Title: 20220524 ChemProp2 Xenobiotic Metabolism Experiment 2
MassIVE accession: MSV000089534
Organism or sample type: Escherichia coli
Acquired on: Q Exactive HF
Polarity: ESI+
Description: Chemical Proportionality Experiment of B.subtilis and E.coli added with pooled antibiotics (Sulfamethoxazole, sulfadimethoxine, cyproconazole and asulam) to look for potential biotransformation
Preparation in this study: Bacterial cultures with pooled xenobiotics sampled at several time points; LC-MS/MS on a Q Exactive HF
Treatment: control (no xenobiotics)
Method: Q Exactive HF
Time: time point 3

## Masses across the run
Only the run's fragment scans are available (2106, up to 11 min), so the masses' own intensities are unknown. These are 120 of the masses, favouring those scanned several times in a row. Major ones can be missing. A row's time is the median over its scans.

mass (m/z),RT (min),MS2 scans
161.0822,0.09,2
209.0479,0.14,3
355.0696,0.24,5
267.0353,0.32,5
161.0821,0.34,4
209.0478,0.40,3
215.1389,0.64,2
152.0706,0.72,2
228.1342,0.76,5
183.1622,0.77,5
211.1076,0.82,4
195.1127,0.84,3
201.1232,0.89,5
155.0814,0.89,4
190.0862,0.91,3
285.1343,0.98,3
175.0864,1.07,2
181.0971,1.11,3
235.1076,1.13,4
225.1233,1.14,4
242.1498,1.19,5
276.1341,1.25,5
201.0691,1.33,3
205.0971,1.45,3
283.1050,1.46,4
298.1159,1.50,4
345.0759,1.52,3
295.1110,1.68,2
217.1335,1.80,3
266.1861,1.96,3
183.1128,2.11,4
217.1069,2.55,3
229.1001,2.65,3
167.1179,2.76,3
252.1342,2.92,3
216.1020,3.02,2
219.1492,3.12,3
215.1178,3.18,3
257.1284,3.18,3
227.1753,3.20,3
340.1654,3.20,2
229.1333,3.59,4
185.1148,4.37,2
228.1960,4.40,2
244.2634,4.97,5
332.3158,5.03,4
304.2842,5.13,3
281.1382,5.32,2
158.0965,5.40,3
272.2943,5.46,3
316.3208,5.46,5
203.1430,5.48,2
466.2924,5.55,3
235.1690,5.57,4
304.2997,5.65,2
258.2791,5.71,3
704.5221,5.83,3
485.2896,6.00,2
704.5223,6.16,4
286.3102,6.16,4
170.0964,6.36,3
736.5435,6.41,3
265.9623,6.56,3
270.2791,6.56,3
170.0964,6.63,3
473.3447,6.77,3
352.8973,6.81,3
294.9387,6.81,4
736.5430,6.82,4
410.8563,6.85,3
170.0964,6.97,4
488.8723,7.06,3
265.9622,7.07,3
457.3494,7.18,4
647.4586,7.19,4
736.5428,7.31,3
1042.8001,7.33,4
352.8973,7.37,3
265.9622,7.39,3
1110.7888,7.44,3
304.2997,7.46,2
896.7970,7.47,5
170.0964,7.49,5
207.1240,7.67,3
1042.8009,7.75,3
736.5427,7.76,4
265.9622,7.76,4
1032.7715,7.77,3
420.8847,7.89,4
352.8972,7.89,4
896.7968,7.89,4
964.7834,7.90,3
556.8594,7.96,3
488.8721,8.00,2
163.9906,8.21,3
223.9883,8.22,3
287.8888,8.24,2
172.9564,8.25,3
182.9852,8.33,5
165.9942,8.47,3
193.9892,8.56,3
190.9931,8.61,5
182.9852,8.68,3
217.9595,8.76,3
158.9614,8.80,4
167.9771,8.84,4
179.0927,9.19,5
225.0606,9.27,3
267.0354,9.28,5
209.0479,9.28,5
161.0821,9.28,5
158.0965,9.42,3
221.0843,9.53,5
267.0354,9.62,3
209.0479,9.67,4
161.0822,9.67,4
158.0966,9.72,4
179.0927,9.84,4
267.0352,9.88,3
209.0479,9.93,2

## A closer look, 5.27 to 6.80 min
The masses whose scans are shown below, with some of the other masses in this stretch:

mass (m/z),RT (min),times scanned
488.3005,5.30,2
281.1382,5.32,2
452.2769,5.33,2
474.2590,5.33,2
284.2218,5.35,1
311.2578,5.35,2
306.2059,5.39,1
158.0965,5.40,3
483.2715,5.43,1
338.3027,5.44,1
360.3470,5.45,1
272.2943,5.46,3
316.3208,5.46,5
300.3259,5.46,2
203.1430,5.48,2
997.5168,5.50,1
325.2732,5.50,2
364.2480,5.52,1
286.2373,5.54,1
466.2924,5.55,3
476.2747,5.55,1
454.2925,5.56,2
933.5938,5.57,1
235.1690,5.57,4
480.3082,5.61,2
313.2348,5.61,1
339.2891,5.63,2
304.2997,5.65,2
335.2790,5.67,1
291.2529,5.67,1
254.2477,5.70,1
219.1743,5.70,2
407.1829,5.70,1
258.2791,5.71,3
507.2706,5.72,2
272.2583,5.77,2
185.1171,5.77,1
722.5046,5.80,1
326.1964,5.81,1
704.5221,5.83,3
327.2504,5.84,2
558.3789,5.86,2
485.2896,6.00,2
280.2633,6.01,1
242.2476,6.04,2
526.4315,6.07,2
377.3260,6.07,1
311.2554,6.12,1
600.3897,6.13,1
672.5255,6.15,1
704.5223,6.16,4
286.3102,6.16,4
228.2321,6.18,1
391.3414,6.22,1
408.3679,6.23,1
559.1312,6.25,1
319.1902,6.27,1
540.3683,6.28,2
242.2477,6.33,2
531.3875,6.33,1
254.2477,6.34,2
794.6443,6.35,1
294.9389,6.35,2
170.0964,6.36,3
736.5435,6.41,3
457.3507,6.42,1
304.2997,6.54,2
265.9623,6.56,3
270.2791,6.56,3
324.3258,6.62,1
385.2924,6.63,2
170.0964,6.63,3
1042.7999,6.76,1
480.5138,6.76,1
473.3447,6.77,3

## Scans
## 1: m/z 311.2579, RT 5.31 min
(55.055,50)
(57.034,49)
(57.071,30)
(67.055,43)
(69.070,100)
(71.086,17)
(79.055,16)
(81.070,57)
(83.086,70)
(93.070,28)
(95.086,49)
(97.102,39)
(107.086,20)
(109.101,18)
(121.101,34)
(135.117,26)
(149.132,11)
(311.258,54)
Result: Ion formula C19H35O3+; adduct and structure open. Confidence 1.00.
Peaks: m/z 55.055 C4H7+; m/z 57.034 C3H5O+; m/z 57.071 C4H9+; m/z 67.055 C5H7+; m/z 69.070 C5H9+; m/z 71.086 C5H11+; m/z 79.055 C6H7+; m/z 81.070 C6H9+; m/z 83.086 C6H11+; m/z 93.070 C7H9+; m/z 95.086 C7H11+; m/z 97.102 C7H13+; m/z 107.086 C8H11+; m/z 109.101 C8H13+; m/z 121.101 C9H13+; m/z 135.117 C10H15+; m/z 149.132 C11H17+; m/z 311.258 precursor

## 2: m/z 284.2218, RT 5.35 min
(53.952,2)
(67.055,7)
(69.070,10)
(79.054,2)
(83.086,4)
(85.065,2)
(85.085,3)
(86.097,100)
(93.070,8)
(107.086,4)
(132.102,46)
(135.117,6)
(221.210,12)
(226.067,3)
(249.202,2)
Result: Ion C16H30NO3+, likely [M+H]+ of C16H29NO3; structure open. Confidence 0.71.
Peaks: m/z 67.055 C5H7+; m/z 69.070 C5H9+; m/z 86.097 C5H12N+; m/z 93.070 C7H9+; m/z 107.086 C8H11+; m/z 132.102 C6H14NO2+; m/z 135.117 C10H15+

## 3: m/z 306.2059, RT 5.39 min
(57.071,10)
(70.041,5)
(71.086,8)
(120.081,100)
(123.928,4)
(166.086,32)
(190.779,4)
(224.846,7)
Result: Ion C18H28NO3+, likely [M+H]+ of C18H27NO3; structure open. Confidence 0.99.
Chance of each structure for C18H27NO3 [M+H]+: 0.29 Phe-C9:0, CCCCCCCCC(=O)NC(Cc1ccccc1)C(=O)O; 0.71 none of these
Peaks: m/z 57.071 C4H9+; m/z 71.086 C5H11+; m/z 120.081 C8H10N+; m/z 166.086 C9H12NO2+

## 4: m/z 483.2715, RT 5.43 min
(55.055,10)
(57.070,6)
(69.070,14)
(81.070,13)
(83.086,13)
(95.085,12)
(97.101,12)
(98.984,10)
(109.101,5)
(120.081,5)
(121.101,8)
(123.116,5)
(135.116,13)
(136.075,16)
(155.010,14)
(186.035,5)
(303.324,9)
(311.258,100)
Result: A weak lead: LPG 16:1, C22H43O9P, [M+H]+. Confidence 0.50.
Peaks: m/z 55.055 C4H7+; m/z 57.070 C4H9+; m/z 69.070 C5H9+; m/z 81.070 C6H9+; m/z 83.086 C6H11+; m/z 95.085 C7H11+; m/z 97.101 C7H13+; m/z 98.984 H4O4P+; m/z 109.101 C8H13+; m/z 121.101 C9H13+; m/z 135.116 C10H15+; m/z 155.010 C3H8O5P+; m/z 311.258 C19H35O3+

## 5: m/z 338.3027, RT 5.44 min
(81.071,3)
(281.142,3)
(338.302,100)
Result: Ion formula C19H41NNaO2+; adduct and structure open. Another ion of the same compound would help confirm this. Confidence 0.98.
Peaks: m/z 81.071 C6H9+; m/z 338.302 precursor

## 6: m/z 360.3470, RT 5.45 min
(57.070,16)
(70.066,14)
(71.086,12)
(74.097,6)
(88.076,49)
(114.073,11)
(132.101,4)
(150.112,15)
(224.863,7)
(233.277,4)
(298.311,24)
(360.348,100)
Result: Ion formula probably C21H46NO3+. Confidence 0.82.
Peaks: m/z 57.070 C4H9+; m/z 70.066 C4H8N+; m/z 71.086 C5H11+; m/z 74.097 C4H12N+; m/z 88.076 C4H10NO+; m/z 132.101 C6H14NO2+; m/z 150.112 C6H16NO3+; m/z 298.311 C19H40NO+ (loss of C2H6O2); m/z 360.348 precursor

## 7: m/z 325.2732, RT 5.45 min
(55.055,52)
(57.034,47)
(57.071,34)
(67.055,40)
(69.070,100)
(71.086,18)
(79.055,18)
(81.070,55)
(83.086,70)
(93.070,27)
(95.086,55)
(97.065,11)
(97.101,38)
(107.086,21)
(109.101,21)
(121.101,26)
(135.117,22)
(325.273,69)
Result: Ion formula C20H37O3+; adduct and structure open. May be an in-source fragment. Confidence 1.00.
Peaks: m/z 55.055 C4H7+; m/z 57.034 C3H5O+; m/z 57.071 C4H9+; m/z 67.055 C5H7+; m/z 69.070 C5H9+; m/z 71.086 C5H11+; m/z 79.055 C6H7+; m/z 81.070 C6H9+; m/z 83.086 C6H11+; m/z 93.070 C7H9+; m/z 95.086 C7H11+; m/z 97.065 C6H9O+; m/z 97.101 C7H13+; m/z 107.086 C8H11+; m/z 109.101 C8H13+; m/z 121.101 C9H13+; m/z 135.117 C10H15+; m/z 325.273 precursor

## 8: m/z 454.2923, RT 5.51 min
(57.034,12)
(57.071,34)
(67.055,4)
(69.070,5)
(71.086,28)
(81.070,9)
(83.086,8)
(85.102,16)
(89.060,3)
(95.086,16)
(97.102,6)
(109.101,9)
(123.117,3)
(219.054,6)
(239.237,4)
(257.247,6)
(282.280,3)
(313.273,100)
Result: Lipid: LPE 16:0 (C21H44NO7P, [M+H]+).
Peaks: m/z 57.034 C3H5O+; m/z 57.071 C4H9+; m/z 67.055 C5H7+; m/z 69.070 C5H9+; m/z 71.086 C5H11+; m/z 81.070 C6H9+; m/z 83.086 C6H11+; m/z 85.102 C6H13+; m/z 95.086 C7H11+; m/z 97.102 C7H13+; m/z 109.101 C8H13+; m/z 257.247 C16H33O2+; m/z 313.273 C19H37O3+

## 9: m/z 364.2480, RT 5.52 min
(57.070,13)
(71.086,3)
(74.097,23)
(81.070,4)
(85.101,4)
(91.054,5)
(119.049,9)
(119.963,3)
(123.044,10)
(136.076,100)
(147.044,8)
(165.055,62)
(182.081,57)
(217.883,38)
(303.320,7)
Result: [M+H]+ of N-Dodecanoyl-L-Tyrosine (C21H33NO4); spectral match. CCCCCCCCCCCC(=O)NC(Cc1ccc(O)cc1)C(=O)O Branching and double-bond position are not determined by this spectrum.
Peaks: m/z 57.070 C4H9+; m/z 71.086 C5H11+; m/z 81.070 C6H9+; m/z 85.101 C6H13+; m/z 91.054 C7H7+; m/z 119.049 C8H7O+; m/z 123.044 C7H7O2+; m/z 136.076 C8H10NO+; m/z 147.044 C9H7O2+; m/z 165.055 C9H9O3+; m/z 182.081 C9H12NO3+

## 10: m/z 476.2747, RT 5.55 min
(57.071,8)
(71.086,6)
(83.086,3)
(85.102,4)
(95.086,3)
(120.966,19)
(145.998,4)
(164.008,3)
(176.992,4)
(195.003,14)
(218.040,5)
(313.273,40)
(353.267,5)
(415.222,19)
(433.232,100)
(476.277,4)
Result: Elutes with scan 8, and the two masses fit one molecule, C21H44NO7P, as [M+H]+ there and [M+Na]+ here. Lipid LPE 16:0 (C21H44NO7P, [M+Na]+), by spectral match.
Peaks: m/z 57.071 C4H9+; m/z 71.086 C5H11+; m/z 83.086 C6H11+; m/z 85.102 C6H13+; m/z 95.086 C7H11+; m/z 145.998 C2H6NNaO3P+; m/z 164.008 C2H8NNaO4P+; m/z 176.992 C3H7NaO5P+; m/z 195.003 C3H9NaO6P+; m/z 313.273 C19H37O3+; m/z 353.267 C19H38NaO4+; m/z 415.222 C19H37NaO6P+ (loss of C2H7NO); m/z 433.232 C19H39NaO7P+ (loss of C2H5N); m/z 476.277 precursor

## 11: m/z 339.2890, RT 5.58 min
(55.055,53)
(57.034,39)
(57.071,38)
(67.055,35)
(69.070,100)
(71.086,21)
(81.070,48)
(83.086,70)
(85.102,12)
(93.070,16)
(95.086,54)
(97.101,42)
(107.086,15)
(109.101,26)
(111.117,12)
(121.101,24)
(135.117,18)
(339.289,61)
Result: Ion formula C21H39O3+; adduct and structure open. Confidence 1.00.
Peaks: m/z 55.055 C4H7+; m/z 57.034 C3H5O+; m/z 57.071 C4H9+; m/z 67.055 C5H7+; m/z 69.070 C5H9+; m/z 71.086 C5H11+; m/z 81.070 C6H9+; m/z 83.086 C6H11+; m/z 85.102 C6H13+; m/z 93.070 C7H9+; m/z 95.086 C7H11+; m/z 97.101 C7H13+; m/z 107.086 C8H11+; m/z 109.101 C8H13+; m/z 111.117 C8H15+; m/z 121.101 C9H13+; m/z 135.117 C10H15+; m/z 339.289 precursor

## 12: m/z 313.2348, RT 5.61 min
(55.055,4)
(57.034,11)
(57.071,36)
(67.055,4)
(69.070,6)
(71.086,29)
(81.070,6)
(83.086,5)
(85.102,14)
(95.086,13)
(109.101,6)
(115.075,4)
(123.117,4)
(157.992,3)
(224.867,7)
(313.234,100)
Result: Tentatively 2-[2-(2-decoxyethoxy)ethoxy]ethanol, CCCCCCCCCCOCCOCCOCCO or a related isomer (C16H34O4, [M+Na]+). Another ion of the same compound would help confirm this. Confidence 0.50.
Peaks: m/z 55.055 C4H7+; m/z 57.034 C3H5O+; m/z 57.071 C4H9+; m/z 67.055 C5H7+; m/z 69.070 C5H9+; m/z 71.086 C5H11+; m/z 81.070 C6H9+; m/z 83.086 C6H11+; m/z 85.102 C6H13+; m/z 95.086 C7H11+; m/z 109.101 C8H13+; m/z 115.075 C6H11O2+; m/z 123.117 C9H15+; m/z 313.234 precursor

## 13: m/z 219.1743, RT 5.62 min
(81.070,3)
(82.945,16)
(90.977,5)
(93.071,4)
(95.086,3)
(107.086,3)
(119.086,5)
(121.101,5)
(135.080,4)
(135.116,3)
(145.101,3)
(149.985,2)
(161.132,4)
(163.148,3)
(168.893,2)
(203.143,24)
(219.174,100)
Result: Ion formula C15H23O+; adduct and structure open. Confidence 1.00.
Peaks: m/z 81.070 C6H9+; m/z 93.071 C7H9+; m/z 95.086 C7H11+; m/z 107.086 C8H11+; m/z 119.086 C9H11+; m/z 121.101 C9H13+ (loss of C6H10O); m/z 135.080 C9H11O+ (loss of C6H12); m/z 145.101 C11H13+ (loss of C4H10O); m/z 161.132 C12H17+ (loss of C3H6O); m/z 163.148 C12H19+ (loss of C3H4O); m/z 203.143 C14H19O+ (loss of CH4); m/z 219.174 precursor

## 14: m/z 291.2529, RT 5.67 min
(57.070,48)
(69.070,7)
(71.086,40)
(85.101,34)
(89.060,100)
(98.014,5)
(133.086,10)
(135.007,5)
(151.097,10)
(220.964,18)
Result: Appears at about the same time as scan 12, and together they fit one molecule, C16H34O4, as [M+Na]+ there and [M+H]+ here. The ion is then C16H35O4+.
Chance of each structure for C16H34O4 [M+H]+: 0.53 2-[2-(2-decoxyethoxy)ethoxy]ethanol, CCCCCCCCCCOCCOCCOCCO; 0.47 none of these
Peaks: m/z 57.070 C4H9+; m/z 69.070 C5H9+; m/z 71.086 C5H11+; m/z 85.101 C6H13+; m/z 151.097 C6H15O4+

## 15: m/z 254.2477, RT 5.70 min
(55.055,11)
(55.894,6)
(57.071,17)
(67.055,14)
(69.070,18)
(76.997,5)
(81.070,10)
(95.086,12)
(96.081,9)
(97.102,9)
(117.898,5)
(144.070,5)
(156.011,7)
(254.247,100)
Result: Ion formula C16H32NO+; adduct and structure open. Confidence 0.97.
Peaks: m/z 55.055 C4H7+; m/z 57.071 C4H9+; m/z 67.055 C5H7+; m/z 69.070 C5H9+; m/z 81.070 C6H9+; m/z 95.086 C7H11+; m/z 96.081 C6H10N+; m/z 97.102 C7H13+; m/z 254.247 precursor

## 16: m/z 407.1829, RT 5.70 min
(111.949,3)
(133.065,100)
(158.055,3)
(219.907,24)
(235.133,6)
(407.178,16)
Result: Tentative formulas, best first: C23H28NaO5+, score 0.20.

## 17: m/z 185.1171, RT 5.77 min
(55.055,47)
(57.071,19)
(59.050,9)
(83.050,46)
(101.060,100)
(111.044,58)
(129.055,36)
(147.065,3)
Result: Ion formula C10H17O3+; adduct and structure open. Confidence 1.00.
Peaks: m/z 55.055 C4H7+; m/z 57.071 C4H9+; m/z 59.050 C3H7O+; m/z 83.050 C5H7O+; m/z 101.060 C5H9O2+ (loss of C5H8O); m/z 111.044 C6H7O2+ (loss of C4H10O); m/z 129.055 C6H9O3+ (loss of C4H8)

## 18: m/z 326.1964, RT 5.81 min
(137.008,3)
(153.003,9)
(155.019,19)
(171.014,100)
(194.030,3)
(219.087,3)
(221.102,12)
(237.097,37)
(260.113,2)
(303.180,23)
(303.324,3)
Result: Ion formula probably C17H28NO5+. The call may need more than this one scan. Some main peaks are unassigned, so the spectrum may be mixed.

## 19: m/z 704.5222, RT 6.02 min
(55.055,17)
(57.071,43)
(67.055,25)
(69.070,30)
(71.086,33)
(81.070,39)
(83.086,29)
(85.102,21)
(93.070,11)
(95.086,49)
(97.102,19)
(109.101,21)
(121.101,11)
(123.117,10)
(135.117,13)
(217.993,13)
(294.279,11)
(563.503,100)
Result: Lipid: PE 33:1 (C38H74NO8P, [M+H]+). Sum composition; the individual chains are not resolved.
Peaks: m/z 55.055 C4H7+; m/z 57.071 C4H9+; m/z 67.055 C5H7+; m/z 69.070 C5H9+; m/z 71.086 C5H11+; m/z 81.070 C6H9+; m/z 83.086 C6H11+; m/z 85.102 C6H13+; m/z 93.070 C7H9+; m/z 95.086 C7H11+; m/z 97.102 C7H13+; m/z 109.101 C8H13+; m/z 121.101 C9H13+; m/z 123.117 C9H15+; m/z 135.117 C10H15+; m/z 294.279 C19H36NO+; m/z 563.503 C36H67O4+

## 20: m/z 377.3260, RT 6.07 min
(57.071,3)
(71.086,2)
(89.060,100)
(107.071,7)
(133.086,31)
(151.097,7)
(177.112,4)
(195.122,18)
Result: Tentatively 2-[2-[2-(2-tridecoxyethoxy)ethoxy]ethoxy]ethanol, CCCCCCCCCCCCCOCCOCCOCCOCCO or a related isomer (C21H44O5, [M+H]+). Confidence 0.57.
Peaks: m/z 107.071 C4H11O3+; m/z 151.097 C6H15O4+; m/z 195.122 C8H19O5+

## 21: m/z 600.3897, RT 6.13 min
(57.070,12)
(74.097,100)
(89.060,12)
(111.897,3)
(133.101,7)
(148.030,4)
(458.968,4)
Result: Tentative formulas, best first: C35H54NO7+, score 0.71. Top candidate: [M+H]+ of C35H53NO7. If C35H54NO7+: assigned ions: 133.101 C10H13+, 74.097 C4H12N+, 57.070 C4H9+.

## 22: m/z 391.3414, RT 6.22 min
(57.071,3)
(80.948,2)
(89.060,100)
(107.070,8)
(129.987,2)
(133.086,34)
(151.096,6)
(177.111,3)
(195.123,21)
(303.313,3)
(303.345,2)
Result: Likely 2-[2-[2-(2-tetradecoxyethoxy)ethoxy]ethoxy]ethanol, CCCCCCCCCCCCCCOCCOCCOCCOCCO or a close isomer (C22H46O5, [M+H]+). Confidence 0.72.
Peaks: m/z 107.070 C4H11O3+; m/z 151.096 C6H15O4+; m/z 195.123 C8H19O5+

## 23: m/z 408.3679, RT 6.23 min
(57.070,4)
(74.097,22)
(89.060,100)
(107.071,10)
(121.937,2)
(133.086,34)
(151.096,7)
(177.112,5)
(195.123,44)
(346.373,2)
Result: Comes out with scan 22, and the two masses fit one molecule, C22H46O5, as [M+H]+ there and [M+NH4]+ here. That would make the ion C22H50NO5+.
Peaks: m/z 57.070 C4H9+; m/z 107.071 C4H11O3+; m/z 151.096 C6H15O4+; m/z 195.123 C8H19O5+

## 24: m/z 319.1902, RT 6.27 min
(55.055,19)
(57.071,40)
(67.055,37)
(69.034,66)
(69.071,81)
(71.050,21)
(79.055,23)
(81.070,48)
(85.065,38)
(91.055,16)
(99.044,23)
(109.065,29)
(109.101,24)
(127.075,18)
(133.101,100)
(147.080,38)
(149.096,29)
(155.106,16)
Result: Ion C19H27O4+, likely [M+H]+ of C19H26O4; structure open. Confidence 0.91.
Peaks: m/z 55.055 C4H7+; m/z 57.071 C4H9+; m/z 67.055 C5H7+; m/z 69.034 C4H5O+; m/z 69.071 C5H9+; m/z 71.050 C4H7O+; m/z 79.055 C6H7+; m/z 81.070 C6H9+; m/z 85.065 C5H9O+; m/z 91.055 C7H7+; m/z 99.044 C5H7O2+; m/z 109.065 C7H9O+; m/z 109.101 C8H13+; m/z 127.075 C7H11O2+; m/z 133.101 C10H13+; m/z 147.080 C10H11O+; m/z 149.096 C10H13O+; m/z 155.106 C9H15O2+

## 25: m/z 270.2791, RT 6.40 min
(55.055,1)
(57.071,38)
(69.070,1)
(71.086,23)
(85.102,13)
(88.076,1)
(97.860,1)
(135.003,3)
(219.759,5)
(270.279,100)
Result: Ion formula C17H36NO+; adduct and structure open. Confidence 1.00.
Peaks: m/z 57.071 C4H9+; m/z 71.086 C5H11+; m/z 85.102 C6H13+; m/z 270.279 precursor

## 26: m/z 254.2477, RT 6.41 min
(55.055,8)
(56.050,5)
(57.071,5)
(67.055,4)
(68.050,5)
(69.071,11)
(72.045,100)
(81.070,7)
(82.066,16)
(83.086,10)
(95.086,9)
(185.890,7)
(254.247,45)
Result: Ion formula C16H32NO+; adduct and structure open. Confidence 1.00.
Peaks: m/z 55.055 C4H7+; m/z 56.050 C3H6N+; m/z 57.071 C4H9+; m/z 68.050 C4H6N+; m/z 69.071 C5H9+; m/z 72.045 C3H6NO+; m/z 81.070 C6H9+; m/z 82.066 C5H8N+; m/z 83.086 C6H11+; m/z 95.086 C7H11+; m/z 254.247 precursor

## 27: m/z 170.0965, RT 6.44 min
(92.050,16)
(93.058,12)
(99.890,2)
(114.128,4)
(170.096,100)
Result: Ion formula C12H12N+; adduct and structure open. Confidence 1.00.
Peaks: m/z 92.050 C6H6N+ (loss of C6H6); m/z 93.058 C6H7N+•; m/z 170.096 precursor

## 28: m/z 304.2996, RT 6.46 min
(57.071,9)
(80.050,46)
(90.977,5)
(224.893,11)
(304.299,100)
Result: Ion formula C21H38N+; adduct and structure open. Confidence 1.00.
Peaks: m/z 57.071 C4H9+; m/z 80.050 C5H6N+; m/z 304.299 precursor

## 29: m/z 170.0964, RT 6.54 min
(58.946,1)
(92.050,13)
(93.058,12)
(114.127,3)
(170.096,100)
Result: Ion formula C12H12N+; adduct and structure open. Confidence 1.00.
Peaks: m/z 92.050 C6H6N+ (loss of C6H6); m/z 93.058 C6H7N+•; m/z 170.096 precursor

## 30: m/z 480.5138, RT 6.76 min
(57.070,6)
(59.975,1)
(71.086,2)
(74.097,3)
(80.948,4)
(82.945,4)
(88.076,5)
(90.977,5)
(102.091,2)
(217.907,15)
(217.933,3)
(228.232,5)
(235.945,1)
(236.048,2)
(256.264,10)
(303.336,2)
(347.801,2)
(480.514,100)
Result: Ion C32H66NO+, likely [M+H]+ of C32H65NO; structure open.

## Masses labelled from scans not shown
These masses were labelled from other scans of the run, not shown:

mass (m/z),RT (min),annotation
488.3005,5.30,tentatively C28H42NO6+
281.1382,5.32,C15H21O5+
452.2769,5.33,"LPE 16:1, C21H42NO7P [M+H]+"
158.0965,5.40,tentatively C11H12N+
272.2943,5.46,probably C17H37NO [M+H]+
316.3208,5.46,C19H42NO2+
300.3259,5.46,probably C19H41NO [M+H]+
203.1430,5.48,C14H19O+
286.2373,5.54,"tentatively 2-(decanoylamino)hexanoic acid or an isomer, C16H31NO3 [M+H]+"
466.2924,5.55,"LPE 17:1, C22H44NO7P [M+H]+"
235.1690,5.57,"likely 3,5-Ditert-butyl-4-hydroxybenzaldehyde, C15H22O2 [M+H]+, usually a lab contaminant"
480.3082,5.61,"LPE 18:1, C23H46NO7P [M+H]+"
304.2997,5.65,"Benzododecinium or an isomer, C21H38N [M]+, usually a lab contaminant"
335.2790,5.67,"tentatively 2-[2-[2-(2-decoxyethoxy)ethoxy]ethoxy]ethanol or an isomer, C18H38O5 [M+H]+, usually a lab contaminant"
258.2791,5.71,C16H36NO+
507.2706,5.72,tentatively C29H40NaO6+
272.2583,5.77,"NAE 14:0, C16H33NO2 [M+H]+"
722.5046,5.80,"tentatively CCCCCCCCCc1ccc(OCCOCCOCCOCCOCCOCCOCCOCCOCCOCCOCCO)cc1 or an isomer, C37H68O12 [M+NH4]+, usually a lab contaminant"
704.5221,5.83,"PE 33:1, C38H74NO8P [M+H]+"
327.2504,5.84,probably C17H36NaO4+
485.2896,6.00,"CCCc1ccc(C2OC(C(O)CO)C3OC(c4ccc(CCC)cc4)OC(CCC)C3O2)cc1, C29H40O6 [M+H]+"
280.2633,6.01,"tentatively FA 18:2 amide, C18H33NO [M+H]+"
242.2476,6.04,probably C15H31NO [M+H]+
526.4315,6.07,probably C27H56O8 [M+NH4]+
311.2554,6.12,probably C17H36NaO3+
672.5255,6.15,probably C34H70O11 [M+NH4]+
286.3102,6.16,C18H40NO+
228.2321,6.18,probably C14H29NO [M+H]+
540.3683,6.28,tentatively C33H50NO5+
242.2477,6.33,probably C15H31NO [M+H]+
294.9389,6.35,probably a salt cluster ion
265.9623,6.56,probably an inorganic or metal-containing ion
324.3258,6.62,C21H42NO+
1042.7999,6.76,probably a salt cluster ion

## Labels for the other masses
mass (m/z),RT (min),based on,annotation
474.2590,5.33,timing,probably [M+Na]+ of the molecule that gives 452.2769 (LPE 16:1)
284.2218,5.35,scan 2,probably C16H29NO3 [M+H]+
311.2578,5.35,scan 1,C19H35O3+
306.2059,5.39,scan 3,probably C18H27NO3 [M+H]+
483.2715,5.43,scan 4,"tentatively LPG 16:1, C22H43O9P [M+H]+"
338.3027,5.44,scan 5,probably C19H41NNaO2+
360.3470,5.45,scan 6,tentatively C21H46NO3+
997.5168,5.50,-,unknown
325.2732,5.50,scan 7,C20H37O3+
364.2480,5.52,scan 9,"putatively N-Dodecanoyl-L-Tyrosine or an isomer, C21H33NO4 [M+H]+"
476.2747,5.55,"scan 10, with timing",probably [M+Na]+ of the molecule that gives 454.2925 (LPE 16:0)
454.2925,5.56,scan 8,"LPE 16:0, C21H44NO7P [M+H]+"
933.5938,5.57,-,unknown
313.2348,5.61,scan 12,"tentatively 2-[2-(2-decoxyethoxy)ethoxy]ethanol or an isomer, C16H34O4 [M+Na]+, usually a lab contaminant"
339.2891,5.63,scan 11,C21H39O3+
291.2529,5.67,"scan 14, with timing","probably [M+H]+ of the molecule that gives 313.2348 (tentatively 2-[2-(2-decoxyethoxy)ethoxy]ethanol or an isomer), usually a lab contaminant"
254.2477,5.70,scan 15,C16H32NO+
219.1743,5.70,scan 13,C15H23O+
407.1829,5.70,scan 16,unknown
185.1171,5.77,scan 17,C10H17O3+
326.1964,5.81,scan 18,tentatively C17H28NO5+ (the spectrum may be mixed)
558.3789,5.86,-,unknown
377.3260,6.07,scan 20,"tentatively 2-[2-[2-(2-tridecoxyethoxy)ethoxy]ethoxy]ethanol or an isomer, C21H44O5 [M+H]+, usually a lab contaminant"
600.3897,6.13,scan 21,unknown
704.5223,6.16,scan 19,"PE 33:1, C38H74NO8P [M+H]+"
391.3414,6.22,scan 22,"likely 2-[2-[2-(2-tetradecoxyethoxy)ethoxy]ethoxy]ethanol or an isomer, C22H46O5 [M+H]+, usually a lab contaminant"
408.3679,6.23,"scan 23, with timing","probably [M+NH4]+ of the molecule that gives 391.3414 (C22H46O5), usually a lab contaminant"
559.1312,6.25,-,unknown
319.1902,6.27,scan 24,probably C19H26O4 [M+H]+
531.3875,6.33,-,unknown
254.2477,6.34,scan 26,C16H32NO+
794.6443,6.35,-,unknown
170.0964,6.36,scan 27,C12H12N+
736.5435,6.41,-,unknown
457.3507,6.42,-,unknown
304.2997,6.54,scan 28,C21H38N+
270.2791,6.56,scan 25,C17H36NO+
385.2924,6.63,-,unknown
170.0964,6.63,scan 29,C12H12N+
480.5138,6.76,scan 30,probably C32H65NO [M+H]+
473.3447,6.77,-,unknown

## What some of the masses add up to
- At 5.33 min, 2 masses probably come from one molecule, LPE 16:1 (C21H42NO7P): 452.2769 [M+H]+ and 474.2590 [M+Na]+.
- At 5.56 min, 2 masses probably come from one molecule, LPE 16:0 (C21H44NO7P): 454.2925 [M+H]+ and 476.2747 [M+Na]+.
- At 5.61 min, 2 masses probably come from one molecule, tentatively 2-[2-(2-decoxyethoxy)ethoxy]ethanol or an isomer (C16H34O4), usually a lab contaminant: 313.2348 [M+Na]+ and 291.2529 [M+H]+.
- At 6.22 min, 2 masses probably come from one molecule, likely 2-[2-[2-(2-tetradecoxyethoxy)ethoxy]ethoxy]ethanol or an isomer (C22H46O5), usually a lab contaminant: 391.3414 [M+H]+ and 408.3679 [M+NH4]+.